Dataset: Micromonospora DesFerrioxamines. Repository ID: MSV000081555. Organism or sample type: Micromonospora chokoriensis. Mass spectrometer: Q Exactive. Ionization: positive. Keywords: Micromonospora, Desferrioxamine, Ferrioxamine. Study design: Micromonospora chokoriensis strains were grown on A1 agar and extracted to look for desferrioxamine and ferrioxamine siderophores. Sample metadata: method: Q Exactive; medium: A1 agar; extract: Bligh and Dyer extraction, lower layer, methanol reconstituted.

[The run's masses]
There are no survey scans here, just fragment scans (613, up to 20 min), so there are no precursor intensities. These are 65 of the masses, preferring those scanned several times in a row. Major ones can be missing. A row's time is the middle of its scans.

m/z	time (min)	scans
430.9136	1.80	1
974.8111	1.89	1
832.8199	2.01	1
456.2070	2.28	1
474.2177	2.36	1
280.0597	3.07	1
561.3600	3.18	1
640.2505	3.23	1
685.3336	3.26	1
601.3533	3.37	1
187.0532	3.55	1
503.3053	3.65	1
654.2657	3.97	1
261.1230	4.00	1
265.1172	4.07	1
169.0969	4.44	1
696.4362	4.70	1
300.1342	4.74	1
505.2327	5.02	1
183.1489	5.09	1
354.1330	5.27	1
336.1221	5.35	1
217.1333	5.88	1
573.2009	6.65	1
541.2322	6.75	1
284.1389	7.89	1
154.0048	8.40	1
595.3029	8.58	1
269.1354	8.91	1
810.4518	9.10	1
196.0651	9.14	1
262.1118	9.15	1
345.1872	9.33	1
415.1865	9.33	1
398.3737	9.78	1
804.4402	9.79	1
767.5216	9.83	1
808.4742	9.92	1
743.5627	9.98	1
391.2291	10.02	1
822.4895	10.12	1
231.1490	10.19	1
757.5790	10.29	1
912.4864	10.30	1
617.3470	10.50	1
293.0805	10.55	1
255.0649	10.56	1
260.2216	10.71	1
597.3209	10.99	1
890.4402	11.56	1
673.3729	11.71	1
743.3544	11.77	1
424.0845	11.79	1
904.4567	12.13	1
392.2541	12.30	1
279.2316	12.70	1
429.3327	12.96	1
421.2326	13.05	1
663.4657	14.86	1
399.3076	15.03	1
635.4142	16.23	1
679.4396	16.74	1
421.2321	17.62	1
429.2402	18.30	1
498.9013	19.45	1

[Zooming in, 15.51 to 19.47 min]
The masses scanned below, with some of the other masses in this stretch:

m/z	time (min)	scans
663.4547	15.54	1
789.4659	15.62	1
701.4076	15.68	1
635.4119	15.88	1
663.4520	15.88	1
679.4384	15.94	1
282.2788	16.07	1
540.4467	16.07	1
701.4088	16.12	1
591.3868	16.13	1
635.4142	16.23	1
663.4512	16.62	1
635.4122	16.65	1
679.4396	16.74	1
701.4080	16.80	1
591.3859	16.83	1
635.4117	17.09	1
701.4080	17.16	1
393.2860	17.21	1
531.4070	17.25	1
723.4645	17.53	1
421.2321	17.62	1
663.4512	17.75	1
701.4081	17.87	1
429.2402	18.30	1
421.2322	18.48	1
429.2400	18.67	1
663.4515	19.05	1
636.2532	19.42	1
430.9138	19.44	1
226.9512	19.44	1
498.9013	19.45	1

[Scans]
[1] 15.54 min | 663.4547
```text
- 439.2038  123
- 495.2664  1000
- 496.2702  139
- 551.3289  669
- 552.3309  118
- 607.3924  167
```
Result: [M+H]+ of C42H63O4P, probably Tris(2,4-di-tert-butylphenyl)phosphate, CC(C)(C)c1ccc(OP(=O)(Oc2ccc(C(C)(C)C)cc2C(C)(C)C)Oc2ccc(C(C)(C)C)cc2C(C)(C)C)c(C(C)(C)C)c1. Class: Organic phosphoric acids and derivatives.
Annotated peaks:
m/z 439.2038 C26H32O4P+
m/z 495.2664 C30H40O4P+
m/z 551.3289 C34H48O4P+
m/z 607.3924 C38H56O4P+ (loss of C4H8)
Ranked candidates for C42H63O4P [M+H]+:
Tris(2,4-di-tert-butylphenyl)phosphate, CC(C)(C)c1ccc(OP(=O)(Oc2ccc(C(C)(C)C)cc2C(C)(C)C)Oc2ccc(C(C)(C)C)cc2C(C)(C)C)c(C(C)(C)C)c1 0.83
other 0.17

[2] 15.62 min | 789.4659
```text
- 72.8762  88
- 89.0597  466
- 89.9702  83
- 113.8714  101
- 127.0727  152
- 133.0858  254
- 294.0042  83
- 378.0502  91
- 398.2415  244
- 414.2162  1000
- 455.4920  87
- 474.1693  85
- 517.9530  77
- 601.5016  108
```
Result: Low-mass fragments fit 133.0858 C6H13O3+, 89.0597 C4H9O2+. Commonly read as 133.0858 (polyethylene glycol unit), 89.0597 (polyethylene glycol unit), though other structures fit.

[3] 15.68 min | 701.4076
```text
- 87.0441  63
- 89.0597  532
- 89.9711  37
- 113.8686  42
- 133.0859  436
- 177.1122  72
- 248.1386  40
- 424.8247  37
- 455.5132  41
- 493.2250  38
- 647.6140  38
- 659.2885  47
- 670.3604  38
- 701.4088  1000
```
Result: Low-mass fragments fit 133.0859 C6H13O3+, 89.0597 C4H9O2+, 87.0441 C4H7O2+. Commonly read as 133.0859 (polyethylene glycol unit), 89.0597 (polyethylene glycol unit), though other structures fit. Ranked ion formulas (unconfirmed): C34H62NaO13+ 0.25.

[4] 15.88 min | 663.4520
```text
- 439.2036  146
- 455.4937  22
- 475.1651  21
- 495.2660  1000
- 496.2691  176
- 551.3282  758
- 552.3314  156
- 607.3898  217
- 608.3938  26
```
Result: [M+H]+ of C42H63O4P, probably Tris(2,4-di-tert-butylphenyl)phosphate, CC(C)(C)c1ccc(OP(=O)(Oc2ccc(C(C)(C)C)cc2C(C)(C)C)Oc2ccc(C(C)(C)C)cc2C(C)(C)C)c(C(C)(C)C)c1.
Annotated peaks:
m/z 439.2036 C26H32O4P+
m/z 495.2660 C30H40O4P+
m/z 551.3282 C34H48O4P+
m/z 607.3898 C38H56O4P+ (loss of C4H8)
Ranked candidates for C42H63O4P [M+H]+:
Tris(2,4-di-tert-butylphenyl)phosphate, CC(C)(C)c1ccc(OP(=O)(Oc2ccc(C(C)(C)C)cc2C(C)(C)C)Oc2ccc(C(C)(C)C)cc2C(C)(C)C)c(C(C)(C)C)c1 0.82
other 0.18

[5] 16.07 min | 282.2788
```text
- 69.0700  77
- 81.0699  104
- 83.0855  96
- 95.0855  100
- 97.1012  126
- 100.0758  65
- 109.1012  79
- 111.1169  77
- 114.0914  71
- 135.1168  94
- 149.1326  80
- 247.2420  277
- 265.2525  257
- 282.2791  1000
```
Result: Tentatively the lipid FA 18:1 amide (C18H35NO, [M+H]+).
Annotated peaks:
m/z 69.0700 C5H9+
m/z 81.0699 C6H9+
m/z 83.0855 C6H11+
m/z 95.0855 C7H11+
m/z 97.1012 C7H13+
m/z 100.0758 C5H10NO+
m/z 109.1012 C8H13+
m/z 111.1169 C8H15+
m/z 114.0914 C6H12NO+
m/z 135.1168 C10H15+
m/z 149.1326 C11H17+
m/z 247.2420 C18H31+ (loss of H2O + NH3)
m/z 265.2525 C18H33O+ (loss of NH3)
m/z 282.2791 precursor

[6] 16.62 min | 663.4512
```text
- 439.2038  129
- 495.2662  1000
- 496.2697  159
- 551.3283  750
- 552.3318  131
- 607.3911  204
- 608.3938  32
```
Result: C42H63O4P, seen as [M+H]+. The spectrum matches Tris(2,4-di-tert-butylphenyl)phosphate, CC(C)(C)c1ccc(OP(=O)(Oc2ccc(C(C)(C)C)cc2C(C)(C)C)Oc2ccc(C(C)(C)C)cc2C(C)(C)C)c(C(C)(C)C)c1 (MSI level 2).
Annotated peaks:
m/z 439.2038 C26H32O4P+
m/z 495.2662 C30H40O4P+
m/z 551.3283 C34H48O4P+
m/z 607.3911 C38H56O4P+ (loss of C4H8)

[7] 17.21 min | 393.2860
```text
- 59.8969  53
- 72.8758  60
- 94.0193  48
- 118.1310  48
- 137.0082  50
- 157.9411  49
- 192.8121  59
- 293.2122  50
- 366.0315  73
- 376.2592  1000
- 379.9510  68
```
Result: Losses from the precursor: NH3 to 376.2592. Ranked ion formulas (unconfirmed): C21H37N4O3+ 0.51. Top candidate: [M+H]+ of C21H36N4O3.

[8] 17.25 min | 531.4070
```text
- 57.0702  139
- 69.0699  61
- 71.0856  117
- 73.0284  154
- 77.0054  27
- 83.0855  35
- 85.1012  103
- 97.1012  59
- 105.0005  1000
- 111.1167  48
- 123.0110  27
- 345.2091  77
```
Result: [M+H]+ of C30H58O5S; probably CCCCCCCCCCCCOC(=O)CCSCCC(=O)OCCCCCCC(O)CCCCC or a near isomer. Class: Carboxylic acids and derivatives.
Annotated peaks:
m/z 57.0702 C4H9+
m/z 69.0699 C5H9+
m/z 71.0856 C5H11+
m/z 73.0284 C3H5O2+
m/z 85.1012 C6H13+
m/z 97.1012 C7H13+
m/z 105.0005 C3H5O2S+
m/z 111.1167 C8H15+
m/z 345.2091 C18H33O4S+

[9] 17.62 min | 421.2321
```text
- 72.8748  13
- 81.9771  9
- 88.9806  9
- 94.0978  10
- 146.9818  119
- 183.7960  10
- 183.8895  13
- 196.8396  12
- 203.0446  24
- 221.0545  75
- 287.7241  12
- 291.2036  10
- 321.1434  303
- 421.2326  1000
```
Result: Likely formula C18H39O7P ([M+Na]+, ion C18H39NaO7P+).
Annotated peaks:
m/z 146.9818 C2H5NaO4P+
m/z 203.0446 C6H13NaO4P+
m/z 221.0545 C6H15NaO5P+
m/z 321.1434 C12H27NaO6P+
m/z 421.2326 precursor

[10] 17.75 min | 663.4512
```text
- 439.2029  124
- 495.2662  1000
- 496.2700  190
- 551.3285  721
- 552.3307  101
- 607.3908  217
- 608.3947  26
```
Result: [M+H]+, C42H63O4P, CC(C)(C)c1ccc(OP(=O)(Oc2ccc(C(C)(C)C)cc2C(C)(C)C)Oc2ccc(C(C)(C)C)cc2C(C)(C)C)c(C(C)(C)C)c1, Tris(2,4-di-tert-butylphenyl)phosphate [level 2] A positional isomer or stereoisomer could give the same spectrum. (Organic phosphoric acids and derivatives).
Annotated peaks:
m/z 439.2029 C26H32O4P+
m/z 495.2662 C30H40O4P+
m/z 551.3285 C34H48O4P+
m/z 607.3908 C38H56O4P+ (loss of C4H8)

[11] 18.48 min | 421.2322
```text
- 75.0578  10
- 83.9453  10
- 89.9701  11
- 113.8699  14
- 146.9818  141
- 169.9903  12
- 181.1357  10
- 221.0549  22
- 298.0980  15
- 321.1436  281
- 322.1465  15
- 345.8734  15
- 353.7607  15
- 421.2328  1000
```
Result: Tri(butoxyethyl)phosphate, CCCCOCCOP(=O)(OCCOCCCC)OCCOCCCC or a close isomer (C18H39O7P, [M+Na]+).
Annotated peaks:
m/z 146.9818 C2H5NaO4P+
m/z 221.0549 C6H15NaO5P+
m/z 321.1436 C12H27NaO6P+
m/z 421.2328 precursor
Ranked candidates for C18H39O7P [M+Na]+:
Tri(butoxyethyl)phosphate, CCCCOCCOP(=O)(OCCOCCCC)OCCOCCCC 0.39
other 0.61

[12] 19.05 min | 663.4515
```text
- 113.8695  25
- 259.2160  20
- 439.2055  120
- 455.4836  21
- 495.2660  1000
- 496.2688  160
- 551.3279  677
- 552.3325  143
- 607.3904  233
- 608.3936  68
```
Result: [M+H]+ of C42H63O4P, probably Tris(2,4-di-tert-butylphenyl)phosphate, CC(C)(C)c1ccc(OP(=O)(Oc2ccc(C(C)(C)C)cc2C(C)(C)C)Oc2ccc(C(C)(C)C)cc2C(C)(C)C)c(C(C)(C)C)c1. Class: Organic phosphoric acids and derivatives.
Annotated peaks:
m/z 495.2660 C30H40O4P+
m/z 551.3279 C34H48O4P+
m/z 607.3904 C38H56O4P+ (loss of C4H8)
Ranked candidates for C42H63O4P [M+H]+:
Tris(2,4-di-tert-butylphenyl)phosphate, CC(C)(C)c1ccc(OP(=O)(Oc2ccc(C(C)(C)C)cc2C(C)(C)C)Oc2ccc(C(C)(C)C)cc2C(C)(C)C)c(C(C)(C)C)c1 0.82
other 0.18

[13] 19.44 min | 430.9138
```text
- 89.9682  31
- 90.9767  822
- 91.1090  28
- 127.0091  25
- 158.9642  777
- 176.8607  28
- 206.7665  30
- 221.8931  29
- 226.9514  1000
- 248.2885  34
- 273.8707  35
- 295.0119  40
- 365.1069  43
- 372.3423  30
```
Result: Likely salt cluster ion.

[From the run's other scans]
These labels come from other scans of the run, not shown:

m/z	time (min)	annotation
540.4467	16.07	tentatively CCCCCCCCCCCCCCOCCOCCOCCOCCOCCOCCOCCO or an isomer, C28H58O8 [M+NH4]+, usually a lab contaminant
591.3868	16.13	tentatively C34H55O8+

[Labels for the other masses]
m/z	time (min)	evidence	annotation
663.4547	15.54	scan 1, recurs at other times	likely Tris(2,4-di-tert-butylphenyl)phosphate, C42H63O4P [M+H]+, usually a lab contaminant (perhaps background, or a peak's tail)
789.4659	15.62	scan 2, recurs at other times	unknown (perhaps background, or a peak's tail)
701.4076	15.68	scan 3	unknown
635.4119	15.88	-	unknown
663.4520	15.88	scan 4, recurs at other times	likely Tris(2,4-di-tert-butylphenyl)phosphate, C42H63O4P [M+H]+, usually a lab contaminant (perhaps background, or a peak's tail)
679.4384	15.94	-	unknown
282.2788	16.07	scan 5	tentatively FA 18:1 amide, C18H35NO [M+H]+, usually a lab contaminant
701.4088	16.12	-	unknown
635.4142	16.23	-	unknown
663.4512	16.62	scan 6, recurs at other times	putatively Tris(2,4-di-tert-butylphenyl)phosphate, C42H63O4P [M+H]+, usually a lab contaminant (perhaps background, or a peak's tail)
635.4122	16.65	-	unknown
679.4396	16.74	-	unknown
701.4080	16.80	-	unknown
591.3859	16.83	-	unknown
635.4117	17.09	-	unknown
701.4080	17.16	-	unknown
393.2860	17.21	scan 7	unknown
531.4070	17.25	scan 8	likely CCCCCCCCCCCCOC(=O)CCSCCC(=O)OCCCCCCC(O)CCCCC or an isomer, C30H58O5S [M+H]+, usually a lab contaminant
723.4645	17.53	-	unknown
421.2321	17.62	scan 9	probably C18H39O7P [M+Na]+
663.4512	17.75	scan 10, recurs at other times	putatively Tris(2,4-di-tert-butylphenyl)phosphate, C42H63O4P [M+H]+, usually a lab contaminant (perhaps background, or a peak's tail)
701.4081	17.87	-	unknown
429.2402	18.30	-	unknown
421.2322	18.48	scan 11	Tri(butoxyethyl)phosphate or an isomer, C18H39O7P [M+Na]+, usually a lab contaminant
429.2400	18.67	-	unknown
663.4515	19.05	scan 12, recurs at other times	likely Tris(2,4-di-tert-butylphenyl)phosphate, C42H63O4P [M+H]+, usually a lab contaminant (perhaps background, or a peak's tail)
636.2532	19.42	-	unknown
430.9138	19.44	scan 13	probably a salt cluster ion
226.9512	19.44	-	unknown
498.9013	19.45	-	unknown